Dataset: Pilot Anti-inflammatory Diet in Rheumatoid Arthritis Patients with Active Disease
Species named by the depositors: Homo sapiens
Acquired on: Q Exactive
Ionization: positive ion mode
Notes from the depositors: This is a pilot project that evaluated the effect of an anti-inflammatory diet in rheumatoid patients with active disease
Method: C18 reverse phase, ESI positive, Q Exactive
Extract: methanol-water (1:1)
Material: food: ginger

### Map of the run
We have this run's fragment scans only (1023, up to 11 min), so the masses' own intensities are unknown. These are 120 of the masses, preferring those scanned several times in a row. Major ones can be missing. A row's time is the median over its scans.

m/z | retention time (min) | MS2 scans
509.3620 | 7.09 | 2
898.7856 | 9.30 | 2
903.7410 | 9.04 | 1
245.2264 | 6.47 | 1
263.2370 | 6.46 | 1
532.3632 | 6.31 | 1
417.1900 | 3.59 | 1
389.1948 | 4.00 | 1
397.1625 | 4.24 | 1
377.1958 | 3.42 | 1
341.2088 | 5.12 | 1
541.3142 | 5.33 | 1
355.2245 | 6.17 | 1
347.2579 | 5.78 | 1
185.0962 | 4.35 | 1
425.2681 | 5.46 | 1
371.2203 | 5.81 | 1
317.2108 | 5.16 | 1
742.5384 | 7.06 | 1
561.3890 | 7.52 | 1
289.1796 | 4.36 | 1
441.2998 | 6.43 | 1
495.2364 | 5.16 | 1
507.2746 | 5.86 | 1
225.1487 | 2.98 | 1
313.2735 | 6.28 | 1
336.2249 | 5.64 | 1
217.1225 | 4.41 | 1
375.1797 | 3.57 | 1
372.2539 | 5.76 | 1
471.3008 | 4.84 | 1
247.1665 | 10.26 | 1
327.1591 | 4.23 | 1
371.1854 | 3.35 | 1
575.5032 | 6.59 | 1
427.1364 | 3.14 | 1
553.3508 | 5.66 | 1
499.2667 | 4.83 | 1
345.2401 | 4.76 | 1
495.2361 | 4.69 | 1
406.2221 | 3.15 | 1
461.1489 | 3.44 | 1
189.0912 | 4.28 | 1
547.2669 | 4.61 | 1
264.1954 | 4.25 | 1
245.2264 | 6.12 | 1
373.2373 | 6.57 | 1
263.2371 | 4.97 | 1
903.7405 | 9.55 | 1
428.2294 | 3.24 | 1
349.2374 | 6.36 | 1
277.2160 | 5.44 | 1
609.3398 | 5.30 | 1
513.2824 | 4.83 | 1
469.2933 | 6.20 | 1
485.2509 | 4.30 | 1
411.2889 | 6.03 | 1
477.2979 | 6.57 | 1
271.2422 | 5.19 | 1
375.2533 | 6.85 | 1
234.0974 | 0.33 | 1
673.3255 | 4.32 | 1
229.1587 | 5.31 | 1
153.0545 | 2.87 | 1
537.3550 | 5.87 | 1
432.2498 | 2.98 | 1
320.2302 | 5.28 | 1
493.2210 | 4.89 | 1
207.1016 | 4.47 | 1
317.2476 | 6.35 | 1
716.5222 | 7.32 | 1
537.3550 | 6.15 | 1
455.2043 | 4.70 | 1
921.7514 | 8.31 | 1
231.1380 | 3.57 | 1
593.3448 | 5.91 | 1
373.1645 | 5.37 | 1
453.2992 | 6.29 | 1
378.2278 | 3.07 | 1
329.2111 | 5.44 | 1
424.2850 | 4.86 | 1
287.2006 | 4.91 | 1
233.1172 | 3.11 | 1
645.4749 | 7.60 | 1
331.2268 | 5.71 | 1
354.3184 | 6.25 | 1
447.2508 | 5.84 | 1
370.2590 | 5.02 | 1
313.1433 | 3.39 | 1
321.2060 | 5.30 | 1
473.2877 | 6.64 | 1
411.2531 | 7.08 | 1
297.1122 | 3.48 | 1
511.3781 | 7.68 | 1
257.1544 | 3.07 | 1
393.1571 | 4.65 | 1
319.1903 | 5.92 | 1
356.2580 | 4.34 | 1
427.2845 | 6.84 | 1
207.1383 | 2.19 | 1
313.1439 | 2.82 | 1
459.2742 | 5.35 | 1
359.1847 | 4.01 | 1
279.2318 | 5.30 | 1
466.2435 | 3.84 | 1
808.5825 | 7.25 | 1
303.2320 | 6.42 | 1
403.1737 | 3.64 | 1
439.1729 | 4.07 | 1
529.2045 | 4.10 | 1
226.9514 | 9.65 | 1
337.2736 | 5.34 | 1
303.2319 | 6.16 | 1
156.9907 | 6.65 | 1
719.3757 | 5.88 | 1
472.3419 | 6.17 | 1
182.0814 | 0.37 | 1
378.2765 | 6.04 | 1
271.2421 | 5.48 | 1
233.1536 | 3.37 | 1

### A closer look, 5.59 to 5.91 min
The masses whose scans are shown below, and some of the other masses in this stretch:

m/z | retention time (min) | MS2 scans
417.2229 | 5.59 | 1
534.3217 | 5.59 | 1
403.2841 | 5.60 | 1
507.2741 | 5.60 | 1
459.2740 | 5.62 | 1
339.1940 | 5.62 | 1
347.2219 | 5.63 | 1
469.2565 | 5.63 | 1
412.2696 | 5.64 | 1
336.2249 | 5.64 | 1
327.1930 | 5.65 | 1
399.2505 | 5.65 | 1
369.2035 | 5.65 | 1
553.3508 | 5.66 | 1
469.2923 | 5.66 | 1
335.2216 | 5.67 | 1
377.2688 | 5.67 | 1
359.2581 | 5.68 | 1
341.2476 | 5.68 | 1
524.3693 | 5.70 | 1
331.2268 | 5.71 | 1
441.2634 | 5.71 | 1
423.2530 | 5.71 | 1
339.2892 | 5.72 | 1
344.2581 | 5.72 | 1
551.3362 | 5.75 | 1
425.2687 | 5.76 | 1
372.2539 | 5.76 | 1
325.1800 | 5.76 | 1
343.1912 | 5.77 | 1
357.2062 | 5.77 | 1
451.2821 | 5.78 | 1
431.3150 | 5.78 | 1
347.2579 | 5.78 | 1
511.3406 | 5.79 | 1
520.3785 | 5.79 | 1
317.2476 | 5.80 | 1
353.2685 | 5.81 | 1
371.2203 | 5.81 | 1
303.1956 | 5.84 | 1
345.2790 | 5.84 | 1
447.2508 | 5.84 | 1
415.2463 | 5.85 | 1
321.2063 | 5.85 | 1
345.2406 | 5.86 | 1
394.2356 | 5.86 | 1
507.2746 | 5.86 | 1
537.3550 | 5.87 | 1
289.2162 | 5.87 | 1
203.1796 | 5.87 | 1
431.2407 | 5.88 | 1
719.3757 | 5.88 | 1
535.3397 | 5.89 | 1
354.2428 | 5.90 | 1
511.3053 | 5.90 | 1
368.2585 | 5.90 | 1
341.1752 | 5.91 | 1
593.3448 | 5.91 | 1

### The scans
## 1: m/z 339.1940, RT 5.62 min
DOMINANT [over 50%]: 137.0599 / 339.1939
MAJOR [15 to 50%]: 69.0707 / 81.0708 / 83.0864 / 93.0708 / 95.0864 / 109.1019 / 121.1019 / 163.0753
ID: Ion formula probably C20H28NaO3+. (p = 0.69). Likely class: Prenol lipids.
Peaks:
- 69.0707 C5H9+
- 81.0708 C6H9+
- 83.0864 C6H11+
- 93.0708 C7H9+
- 95.0864 C7H11+
- 109.1019 C8H13+
- 121.1019 C9H13+
- 163.0753 C10H11O2+
- 339.1939 C20H28NaO3+ precursor

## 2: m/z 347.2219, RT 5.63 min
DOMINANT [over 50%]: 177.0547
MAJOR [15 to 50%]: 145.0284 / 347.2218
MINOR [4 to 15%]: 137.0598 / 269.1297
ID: [M+H]+ of C21H30O4; a weak lead is CCCCCCCCCC(=O)C=C(O)C=Cc1ccc(O)c(OC)c1 or something close to it. (p = 0.51).
Peaks:
- 145.0284 C9H5O2+
- 177.0547 C10H9O3+
- 347.2218 C21H31O4+ precursor
Chance of each structure for C21H30O4 [M+H]+:
- CCCCCCCCCC(=O)C=C(O)C=Cc1ccc(O)c(OC)c1, p=0.42
- none of these, p=0.58

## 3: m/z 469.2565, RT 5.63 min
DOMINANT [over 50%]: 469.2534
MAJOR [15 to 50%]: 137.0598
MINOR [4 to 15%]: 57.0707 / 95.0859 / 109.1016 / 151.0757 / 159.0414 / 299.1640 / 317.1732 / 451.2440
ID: Small ions: 109.1016 C8H13+, 95.0859 C7H11+.

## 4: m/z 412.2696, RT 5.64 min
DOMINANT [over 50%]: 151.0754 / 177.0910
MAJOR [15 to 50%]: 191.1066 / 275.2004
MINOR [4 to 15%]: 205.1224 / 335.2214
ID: [M+NH4]+ of C22H34O6; probably CCCCCC(CC(CCc1ccc(OC)c(OC)c1)OC(C)=O)OC(C)=O or a near isomer. (p = 0.75). Likely class: Fatty Acyls.
Peaks:
- 151.0754 C9H11O2+
- 177.0910 C11H13O2+
- 191.1066 C12H15O2+
- 205.1224 C13H17O2+
- 275.2004 C18H27O2+
- 335.2214 C20H31O4+ loss of C2H7NO2

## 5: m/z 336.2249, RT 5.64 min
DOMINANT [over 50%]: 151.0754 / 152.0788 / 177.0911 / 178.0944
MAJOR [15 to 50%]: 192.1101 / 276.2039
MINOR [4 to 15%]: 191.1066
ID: Ion formula C20H31O4+; adduct and structure open. The selected precursor is its M+1 isotope peak.

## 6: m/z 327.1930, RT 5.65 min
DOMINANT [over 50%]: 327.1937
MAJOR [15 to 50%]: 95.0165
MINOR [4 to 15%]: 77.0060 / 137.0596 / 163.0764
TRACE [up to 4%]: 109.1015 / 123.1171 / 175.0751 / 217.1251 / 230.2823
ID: Small ions: 123.1171 C9H15+, 109.1015 C8H13+.

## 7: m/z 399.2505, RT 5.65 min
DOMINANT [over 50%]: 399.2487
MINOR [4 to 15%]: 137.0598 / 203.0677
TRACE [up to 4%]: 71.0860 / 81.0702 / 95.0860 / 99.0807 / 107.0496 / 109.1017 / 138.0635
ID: Ranked ion formulas (unconfirmed): C23H36NaO4+ 0.13. Small ions: 109.1017 C8H13+, 107.0496 C7H7O+, 99.0807 C6H11O+, 95.0860 C7H11+, 81.0702 C6H9+, 71.0860 C5H11+.

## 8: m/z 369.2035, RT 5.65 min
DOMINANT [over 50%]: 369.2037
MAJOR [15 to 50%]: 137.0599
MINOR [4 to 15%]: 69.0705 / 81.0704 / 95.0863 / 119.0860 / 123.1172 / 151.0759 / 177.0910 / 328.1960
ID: Elutes with scan 2, and the two masses fit one molecule, C21H30O4, as [M+H]+ there and [M+Na]+ here. The ion is then C21H30NaO4+.
Peaks:
- 69.0705 C5H9+
- 81.0704 C6H9+
- 95.0863 C7H11+
- 119.0860 C9H11+
- 123.1172 C9H15+
- 151.0759 C9H11O2+
- 177.0910 C11H13O2+
- 369.2037 C21H30NaO4+ precursor

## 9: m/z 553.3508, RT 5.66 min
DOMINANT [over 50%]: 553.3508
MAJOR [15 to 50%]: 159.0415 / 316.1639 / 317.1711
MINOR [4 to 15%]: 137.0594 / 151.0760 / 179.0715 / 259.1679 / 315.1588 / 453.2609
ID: Ion formula probably C32H50NaO6+. (p = 0.70).
Peaks:
- 151.0760 C9H11O2+
- 159.0415 C8H8NaO2+
- 179.0715 C10H11O3+
- 259.1679 C15H24NaO2+
- 315.1588 C19H23O4+
- 453.2609 C26H38NaO5+
- 553.3508 C32H50NaO6+ precursor

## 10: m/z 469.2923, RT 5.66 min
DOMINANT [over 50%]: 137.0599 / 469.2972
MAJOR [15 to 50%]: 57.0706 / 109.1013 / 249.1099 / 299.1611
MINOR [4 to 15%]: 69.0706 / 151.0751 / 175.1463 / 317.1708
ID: Small ions: 109.1013 C8H13+, 69.0706 C5H9+.

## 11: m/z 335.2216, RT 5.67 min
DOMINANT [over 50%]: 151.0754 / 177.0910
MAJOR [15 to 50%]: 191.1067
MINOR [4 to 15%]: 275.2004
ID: Ion formula C20H31O4+; adduct and structure open. (p = 1.00).
Peaks:
- 151.0754 C9H11O2+
- 177.0910 C11H13O2+
- 191.1067 C12H15O2+
- 275.2004 C18H27O2+ loss of C2H4O2

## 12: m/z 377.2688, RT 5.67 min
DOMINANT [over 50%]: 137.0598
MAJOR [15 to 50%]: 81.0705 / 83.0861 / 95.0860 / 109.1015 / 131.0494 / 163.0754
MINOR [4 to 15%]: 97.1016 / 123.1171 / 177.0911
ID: Ion formula C23H37O4+; adduct and structure open. (p = 0.97).
Peaks:
- 81.0705 C6H9+
- 83.0861 C6H11+
- 95.0860 C7H11+
- 97.1016 C7H13+
- 109.1015 C8H13+
- 123.1171 C9H15+
- 131.0494 C9H7O+
- 163.0754 C10H11O2+
- 177.0911 C11H13O2+

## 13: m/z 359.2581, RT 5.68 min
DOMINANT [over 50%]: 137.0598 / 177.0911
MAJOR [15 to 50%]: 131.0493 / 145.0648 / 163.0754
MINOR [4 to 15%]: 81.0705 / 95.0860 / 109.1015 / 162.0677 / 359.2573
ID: Ion formula C23H35O3+; adduct and structure open. (p = 1.00).
Peaks:
- 81.0705 C6H9+
- 95.0860 C7H11+
- 109.1015 C8H13+
- 131.0493 C9H7O+
- 145.0648 C10H9O+
- 163.0754 C10H11O2+
- 177.0911 C11H13O2+
- 359.2573 C23H35O3+ precursor

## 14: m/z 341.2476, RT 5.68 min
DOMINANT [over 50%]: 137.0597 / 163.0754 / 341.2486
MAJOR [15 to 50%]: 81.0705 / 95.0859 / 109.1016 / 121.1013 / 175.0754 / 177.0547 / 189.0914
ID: Ion formula probably C23H33O2+. (p = 0.82).
Peaks:
- 81.0705 C6H9+
- 95.0859 C7H11+
- 109.1016 C8H13+
- 121.1013 C9H13+
- 163.0754 C10H11O2+
- 175.0754 C11H11O2+
- 189.0914 C12H13O2+
- 341.2486 C23H33O2+ precursor

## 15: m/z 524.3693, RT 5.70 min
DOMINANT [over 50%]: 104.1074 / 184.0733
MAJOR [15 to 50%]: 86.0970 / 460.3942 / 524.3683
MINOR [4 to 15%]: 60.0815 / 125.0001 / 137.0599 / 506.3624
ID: Level 3: LPC 18:0 | C26H54NO7P | [M+H]+.
Peaks:
- 60.0815 C3H10N+
- 86.0970 C5H12N+
- 104.1074 C5H14NO+
- 125.0001 C2H6O4P+
- 184.0733 C5H15NO4P+
- 506.3624 C26H53NO6P+ loss of H2O
- 524.3683 C26H55NO7P+ precursor

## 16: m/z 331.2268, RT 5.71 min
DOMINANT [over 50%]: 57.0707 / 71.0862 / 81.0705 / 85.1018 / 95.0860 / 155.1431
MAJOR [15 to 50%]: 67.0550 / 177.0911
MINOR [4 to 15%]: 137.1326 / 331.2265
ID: Ion formula C21H31O3+; adduct and structure open. (p = 0.99).
Peaks:
- 57.0707 C4H9+
- 67.0550 C5H7+
- 71.0862 C5H11+
- 81.0705 C6H9+
- 85.1018 C6H13+
- 95.0860 C7H11+
- 137.1326 C10H17+
- 155.1431 C10H19O+
- 177.0911 C11H13O2+
- 331.2265 C21H31O3+ precursor

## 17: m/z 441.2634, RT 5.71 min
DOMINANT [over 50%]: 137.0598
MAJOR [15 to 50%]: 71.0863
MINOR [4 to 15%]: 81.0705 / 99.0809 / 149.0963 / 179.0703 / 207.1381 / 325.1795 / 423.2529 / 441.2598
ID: Ion formula probably C27H37O5+. (p = 0.51).
Peaks:
- 71.0863 C5H11+
- 81.0705 C6H9+
- 99.0809 C6H11O+
- 149.0963 C10H13O+
- 179.0703 C10H11O3+
- 207.1381 C13H19O2+
- 325.1795 C21H25O3+
- 423.2529 C27H35O4+ loss of H2O
- 441.2598 C27H37O5+ precursor

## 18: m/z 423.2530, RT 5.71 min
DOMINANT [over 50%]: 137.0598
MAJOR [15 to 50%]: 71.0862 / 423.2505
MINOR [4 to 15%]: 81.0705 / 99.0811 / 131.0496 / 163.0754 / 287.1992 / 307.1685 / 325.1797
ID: Ion formula probably C27H35O4+. (p = 0.52).
Peaks:
- 71.0862 C5H11+
- 81.0705 C6H9+
- 99.0811 C6H11O+
- 131.0496 C9H7O+
- 163.0754 C10H11O2+
- 325.1797 C21H25O3+ loss of C6H10O
- 423.2505 C27H35O4+ precursor

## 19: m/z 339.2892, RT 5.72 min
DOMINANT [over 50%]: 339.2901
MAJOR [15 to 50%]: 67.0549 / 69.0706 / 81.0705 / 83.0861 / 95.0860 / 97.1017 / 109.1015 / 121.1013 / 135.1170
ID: Ion C21H39O3+, likely [M+H-H2O]+ of C21H40O4; structure open. (p = 0.96). Likely class: Glycerolipids.
Peaks:
- 67.0549 C5H7+
- 69.0706 C5H9+
- 81.0705 C6H9+
- 83.0861 C6H11+
- 95.0860 C7H11+
- 97.1017 C7H13+
- 109.1015 C8H13+
- 121.1013 C9H13+
- 135.1170 C10H15+
- 339.2901 C21H39O3+ precursor

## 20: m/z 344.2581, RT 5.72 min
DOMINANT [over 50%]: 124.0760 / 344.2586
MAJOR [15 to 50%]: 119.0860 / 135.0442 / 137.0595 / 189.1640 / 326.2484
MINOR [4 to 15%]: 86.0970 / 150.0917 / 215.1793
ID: Ion formula C22H34NO2+; adduct and structure open. (p = 0.98).
Peaks:
- 86.0970 C5H12N+
- 119.0860 C9H11+
- 124.0760 C7H10NO+
- 135.0442 C8H7O2+
- 150.0917 C9H12NO+
- 189.1640 C14H21+
- 215.1793 C16H23+
- 326.2484 C22H32NO+ loss of H2O
- 344.2586 C22H34NO2+ precursor

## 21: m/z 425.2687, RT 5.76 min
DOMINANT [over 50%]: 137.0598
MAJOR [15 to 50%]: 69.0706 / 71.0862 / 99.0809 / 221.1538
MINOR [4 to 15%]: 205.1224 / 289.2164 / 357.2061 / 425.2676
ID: Ion formula probably C27H37O4+. (p = 0.74).
Peaks:
- 69.0706 C5H9+
- 71.0862 C5H11+
- 99.0809 C6H11O+
- 205.1224 C13H17O2+
- 221.1538 C14H21O2+
- 289.2164 C19H29O2+
- 357.2061 C22H29O4+ loss of C5H8
- 425.2676 C27H37O4+ precursor

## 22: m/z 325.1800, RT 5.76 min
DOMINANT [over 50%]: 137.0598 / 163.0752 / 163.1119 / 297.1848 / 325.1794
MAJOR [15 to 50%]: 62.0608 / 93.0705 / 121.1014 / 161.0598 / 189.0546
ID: Ion formula C21H25O3+; adduct and structure open. (p = 0.98).
Peaks:
- 93.0705 C7H9+
- 121.1014 C9H13+
- 161.0598 C10H9O2+
- 163.0752 C10H11O2+
- 163.1119 C11H15O+
- 189.0546 C11H9O3+
- 297.1848 C20H25O2+ loss of CO
- 325.1794 C21H25O3+ precursor

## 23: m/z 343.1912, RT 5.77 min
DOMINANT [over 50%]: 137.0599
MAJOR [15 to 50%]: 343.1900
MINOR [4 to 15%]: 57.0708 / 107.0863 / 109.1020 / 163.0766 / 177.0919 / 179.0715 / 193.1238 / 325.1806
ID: Ion formula C21H27O4+; adduct and structure open. (p = 0.93).
Peaks:
- 57.0708 C4H9+
- 107.0863 C8H11+
- 109.1020 C8H13+
- 163.0766 C10H11O2+
- 177.0919 C11H13O2+
- 179.0715 C10H11O3+
- 325.1806 C21H25O3+ loss of H2O
- 343.1900 C21H27O4+ precursor

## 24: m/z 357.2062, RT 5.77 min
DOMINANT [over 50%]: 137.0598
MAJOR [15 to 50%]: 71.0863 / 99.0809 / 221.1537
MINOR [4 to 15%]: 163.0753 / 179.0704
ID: Ion formula C22H29O4+; adduct and structure open. (p = 0.96).
Peaks:
- 71.0863 C5H11+
- 99.0809 C6H11O+
- 163.0753 C10H11O2+
- 179.0704 C10H11O3+
- 221.1537 C14H21O2+

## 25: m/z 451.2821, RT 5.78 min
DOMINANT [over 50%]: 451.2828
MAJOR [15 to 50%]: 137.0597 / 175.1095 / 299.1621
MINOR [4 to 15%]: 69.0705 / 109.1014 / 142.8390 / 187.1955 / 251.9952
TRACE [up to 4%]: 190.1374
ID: Ion formula probably C27H40NaO4+. This ion alone may not settle the call. (p = 0.71).
Peaks:
- 69.0705 C5H9+
- 109.1014 C8H13+
- 175.1095 C10H16NaO+
- 299.1621 C17H24NaO3+
- 451.2828 C27H40NaO4+ precursor

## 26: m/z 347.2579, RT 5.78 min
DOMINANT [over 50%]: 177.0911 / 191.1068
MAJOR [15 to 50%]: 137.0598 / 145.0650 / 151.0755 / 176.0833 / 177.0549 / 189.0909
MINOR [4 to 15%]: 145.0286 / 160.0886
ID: Ion formula C22H35O3+; adduct and structure open. (p = 0.99).
Peaks:
- 145.0286 C9H5O2+
- 145.0650 C10H9O+
- 151.0755 C9H11O2+
- 176.0833 C11H12O2+•
- 177.0549 C10H9O3+
- 177.0911 C11H13O2+
- 189.0909 C12H13O2+
- 191.1068 C12H15O2+

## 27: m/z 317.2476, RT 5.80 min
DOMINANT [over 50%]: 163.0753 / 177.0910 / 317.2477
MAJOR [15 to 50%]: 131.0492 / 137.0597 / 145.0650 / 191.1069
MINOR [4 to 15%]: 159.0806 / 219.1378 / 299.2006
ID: Ion formula C21H33O2+; adduct and structure open. (p = 1.00).
Peaks:
- 131.0492 C9H7O+
- 145.0650 C10H9O+
- 159.0806 C11H11O+
- 163.0753 C10H11O2+
- 177.0910 C11H13O2+
- 191.1069 C12H15O2+
- 219.1378 C14H19O2+ loss of C7H14
- 317.2477 C21H33O2+ precursor

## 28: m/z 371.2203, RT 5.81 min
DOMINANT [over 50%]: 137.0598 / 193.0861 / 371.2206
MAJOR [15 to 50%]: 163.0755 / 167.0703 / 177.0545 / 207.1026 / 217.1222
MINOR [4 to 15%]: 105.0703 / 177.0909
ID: Small ions: 105.0703 C8H9+.

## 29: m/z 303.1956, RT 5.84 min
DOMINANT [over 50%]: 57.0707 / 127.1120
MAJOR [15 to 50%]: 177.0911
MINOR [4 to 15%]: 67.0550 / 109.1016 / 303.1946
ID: Ion formula C19H27O3+; adduct and structure open. (p = 0.99).
Peaks:
- 57.0707 C4H9+
- 67.0550 C5H7+
- 109.1016 C8H13+
- 127.1120 C8H15O+
- 177.0911 C11H13O2+
- 303.1946 C19H27O3+ precursor

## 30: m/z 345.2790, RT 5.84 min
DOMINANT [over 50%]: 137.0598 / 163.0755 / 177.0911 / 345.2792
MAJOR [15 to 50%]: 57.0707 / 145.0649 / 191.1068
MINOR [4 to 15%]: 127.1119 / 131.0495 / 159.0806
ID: Ion formula C23H37O2+; adduct and structure open. (p = 0.96).
Peaks:
- 57.0707 C4H9+
- 127.1119 C8H15O+
- 131.0495 C9H7O+
- 145.0649 C10H9O+
- 159.0806 C11H11O+
- 163.0755 C10H11O2+
- 177.0911 C11H13O2+
- 191.1068 C12H15O2+
- 345.2792 C23H37O2+ precursor

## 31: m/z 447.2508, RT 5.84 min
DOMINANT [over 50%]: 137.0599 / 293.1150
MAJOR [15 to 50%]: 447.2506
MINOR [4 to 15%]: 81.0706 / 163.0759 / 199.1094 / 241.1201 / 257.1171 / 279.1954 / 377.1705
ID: Ion formula probably C27H36NaO4+. This ion alone may not settle the call. (p = 0.72).
Peaks:
- 81.0706 C6H9+
- 163.0759 C10H11O2+
- 199.1094 C12H16NaO+
- 241.1201 C14H18NaO2+
- 257.1171 C16H17O3+
- 279.1954 C17H27O3+
- 293.1150 C17H18NaO3+
- 447.2506 C27H36NaO4+ precursor

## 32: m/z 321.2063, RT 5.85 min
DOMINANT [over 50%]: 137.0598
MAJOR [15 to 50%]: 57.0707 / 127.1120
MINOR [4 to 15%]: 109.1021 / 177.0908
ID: [M+H]+ of C19H28O4; best candidate, uncertain: Gingerdione, CCCCCCCC(=O)CC(=O)CCc1ccc(O)c(OC)c1. (p = 0.57). Likely class: Phenols.
Peaks:
- 57.0707 C4H9+
- 109.1021 C8H13+
- 127.1120 C8H15O+
- 177.0908 C11H13O2+
Chance of each structure for C19H28O4 [M+H]+:
- Gingerdione, CCCCCCCC(=O)CC(=O)CCc1ccc(O)c(OC)c1, p=0.57
- none of these, p=0.43

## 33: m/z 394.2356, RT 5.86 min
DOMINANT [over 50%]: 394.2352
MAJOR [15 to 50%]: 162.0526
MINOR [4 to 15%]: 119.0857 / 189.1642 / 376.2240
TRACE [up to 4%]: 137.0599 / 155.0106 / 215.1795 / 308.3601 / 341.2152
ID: Ranked ion formulas (unconfirmed): C23H33NNaO3+ 0.19. Small ions: 119.0857 C9H11+.

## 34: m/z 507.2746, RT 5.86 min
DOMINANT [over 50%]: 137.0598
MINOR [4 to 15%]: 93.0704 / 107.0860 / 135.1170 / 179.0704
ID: Precursor ion composition C31H39O6+; no structure assigned.
Peaks:
- 93.0704 C7H9+
- 107.0860 C8H11+
- 135.1170 C10H15+
- 179.0704 C10H11O3+

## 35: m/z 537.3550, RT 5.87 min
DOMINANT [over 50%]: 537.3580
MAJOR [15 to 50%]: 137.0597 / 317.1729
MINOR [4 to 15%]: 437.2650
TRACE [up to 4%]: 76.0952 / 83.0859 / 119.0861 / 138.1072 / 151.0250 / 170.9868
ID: Small ions: 119.0861 C9H11+, 83.0859 C6H11+.

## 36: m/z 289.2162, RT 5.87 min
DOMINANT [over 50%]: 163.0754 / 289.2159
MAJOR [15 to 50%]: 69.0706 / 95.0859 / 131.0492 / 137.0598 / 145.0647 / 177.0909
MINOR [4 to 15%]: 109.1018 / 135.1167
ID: Ion formula C19H29O2+; adduct and structure open. (p = 0.99).
Peaks:
- 69.0706 C5H9+
- 95.0859 C7H11+
- 109.1018 C8H13+
- 131.0492 C9H7O+
- 135.1167 C10H15+
- 145.0647 C10H9O+
- 163.0754 C10H11O2+
- 177.0909 C11H13O2+
- 289.2159 C19H29O2+ precursor

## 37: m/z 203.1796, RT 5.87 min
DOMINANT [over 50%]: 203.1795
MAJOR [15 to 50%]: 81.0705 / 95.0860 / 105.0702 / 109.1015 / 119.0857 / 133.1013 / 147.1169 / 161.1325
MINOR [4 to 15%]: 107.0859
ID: Ion formula C15H23+; adduct and structure open. (p = 1.00).
Peaks:
- 81.0705 C6H9+
- 95.0860 C7H11+
- 105.0702 C8H9+ loss of C7H14
- 107.0859 C8H11+ loss of C7H12
- 109.1015 C8H13+ loss of C7H10
- 119.0857 C9H11+ loss of C6H12
- 133.1013 C10H13+ loss of C5H10
- 147.1169 C11H15+ loss of C4H8
- 161.1325 C12H17+ loss of C3H6
- 203.1795 C15H23+ precursor

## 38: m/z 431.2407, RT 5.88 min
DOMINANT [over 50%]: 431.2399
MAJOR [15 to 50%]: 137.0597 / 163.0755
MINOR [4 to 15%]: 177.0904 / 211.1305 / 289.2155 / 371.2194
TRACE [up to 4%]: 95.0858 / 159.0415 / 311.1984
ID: [M+Na]+ of C23H36O6; a weak lead is CCCCCCCC(CC(CCc1ccc(O)c(OC)c1)OC(C)=O)OC(C)=O or something close to it. (p = 0.68). Likely class: Fatty Acyls.
Peaks:
- 95.0858 C7H11+
- 159.0415 C8H8NaO2+
- 163.0755 C10H11O2+
- 177.0904 C11H13O2+
- 211.1305 C10H20NaO3+
- 311.1984 C19H28NaO2+
- 371.2194 C21H32NaO4+ loss of C2H4O2
- 431.2399 C23H36NaO6+ precursor

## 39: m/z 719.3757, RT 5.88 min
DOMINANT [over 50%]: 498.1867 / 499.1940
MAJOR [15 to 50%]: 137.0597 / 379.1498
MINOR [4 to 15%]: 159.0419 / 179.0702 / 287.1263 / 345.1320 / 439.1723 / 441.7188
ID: Ranked ion formulas (unconfirmed): C40H56NaO10+ 0.16.

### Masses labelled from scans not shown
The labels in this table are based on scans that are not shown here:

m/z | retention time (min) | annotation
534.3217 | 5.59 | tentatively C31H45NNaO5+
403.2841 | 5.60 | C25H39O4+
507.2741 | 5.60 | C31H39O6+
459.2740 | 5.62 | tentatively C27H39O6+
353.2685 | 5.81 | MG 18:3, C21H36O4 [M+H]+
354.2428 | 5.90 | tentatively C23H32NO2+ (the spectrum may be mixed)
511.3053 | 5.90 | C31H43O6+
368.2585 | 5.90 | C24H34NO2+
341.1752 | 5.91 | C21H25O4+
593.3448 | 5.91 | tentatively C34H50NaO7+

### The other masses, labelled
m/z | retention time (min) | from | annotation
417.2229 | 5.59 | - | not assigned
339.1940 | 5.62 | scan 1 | tentatively C20H28NaO3+
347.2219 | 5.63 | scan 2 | tentatively CCCCCCCCCC(=O)C=C(O)C=Cc1ccc(O)c(OC)c1 or an isomer, C21H30O4 [M+H]+
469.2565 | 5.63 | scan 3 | not assigned
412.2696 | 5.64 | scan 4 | likely CCCCCC(CC(CCc1ccc(OC)c(OC)c1)OC(C)=O)OC(C)=O or an isomer, C22H34O6 [M+NH4]+
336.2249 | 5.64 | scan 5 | perhaps an isotope peak of C20H31O4+
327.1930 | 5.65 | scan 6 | not assigned
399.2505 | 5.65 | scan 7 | not assigned
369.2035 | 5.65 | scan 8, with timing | probably [M+Na]+ of the molecule that gives 347.2219 (tentatively CCCCCCCCCC(=O)C=C(O)C=Cc1ccc(O)c(OC)c1 or an isomer)
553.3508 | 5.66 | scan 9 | tentatively C32H50NaO6+
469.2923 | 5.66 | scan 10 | not assigned
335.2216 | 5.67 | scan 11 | C20H31O4+
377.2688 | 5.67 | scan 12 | C23H37O4+
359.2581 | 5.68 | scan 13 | C23H35O3+
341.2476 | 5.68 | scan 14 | tentatively C23H33O2+
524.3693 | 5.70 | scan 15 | LPC 18:0, C26H54NO7P [M+H]+
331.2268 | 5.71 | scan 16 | C21H31O3+
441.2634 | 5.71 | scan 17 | tentatively C27H37O5+
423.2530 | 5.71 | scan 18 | tentatively C27H35O4+
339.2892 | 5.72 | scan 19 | probably C21H40O4 [M+H-H2O]+
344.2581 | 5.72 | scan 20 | C22H34NO2+
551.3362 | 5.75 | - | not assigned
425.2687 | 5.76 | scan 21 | tentatively C27H37O4+
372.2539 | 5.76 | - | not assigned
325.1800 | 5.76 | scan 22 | C21H25O3+
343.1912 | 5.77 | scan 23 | C21H27O4+
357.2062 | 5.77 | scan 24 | C22H29O4+
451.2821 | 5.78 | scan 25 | tentatively C27H40NaO4+
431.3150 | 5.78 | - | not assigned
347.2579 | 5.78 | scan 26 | C22H35O3+
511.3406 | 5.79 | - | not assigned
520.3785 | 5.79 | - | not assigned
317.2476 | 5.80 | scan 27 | C21H33O2+
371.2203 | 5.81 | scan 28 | not assigned
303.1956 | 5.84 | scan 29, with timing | probably [M+H-H2O]+ of the molecule that gives 321.2063 (tentatively Gingerdione)
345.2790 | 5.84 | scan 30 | C23H37O2+
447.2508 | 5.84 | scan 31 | tentatively C27H36NaO4+
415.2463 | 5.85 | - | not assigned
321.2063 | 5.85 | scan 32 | tentatively Gingerdione, C19H28O4 [M+H]+
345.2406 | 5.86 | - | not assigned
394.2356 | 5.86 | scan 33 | not assigned
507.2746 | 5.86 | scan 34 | C31H39O6+
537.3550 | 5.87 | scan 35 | not assigned
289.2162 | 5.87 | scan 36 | C19H29O2+
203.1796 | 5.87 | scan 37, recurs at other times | C15H23+ (perhaps background, or a peak's tail)
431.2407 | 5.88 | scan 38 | tentatively CCCCCCCC(CC(CCc1ccc(O)c(OC)c1)OC(C)=O)OC(C)=O or an isomer, C23H36O6 [M+Na]+
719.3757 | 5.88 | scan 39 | not assigned
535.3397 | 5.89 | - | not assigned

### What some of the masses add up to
- At 5.63 min, 2 masses probably come from one molecule, tentatively CCCCCCCCCC(=O)C=C(O)C=Cc1ccc(O)c(OC)c1 or an isomer (C21H30O4): 347.2219 [M+H]+ and 369.2035 [M+Na]+.
- At 5.85 min, 2 masses probably come from one molecule, tentatively Gingerdione (C19H28O4): 321.2063 [M+H]+ and 303.1956 [M+H-H2O]+.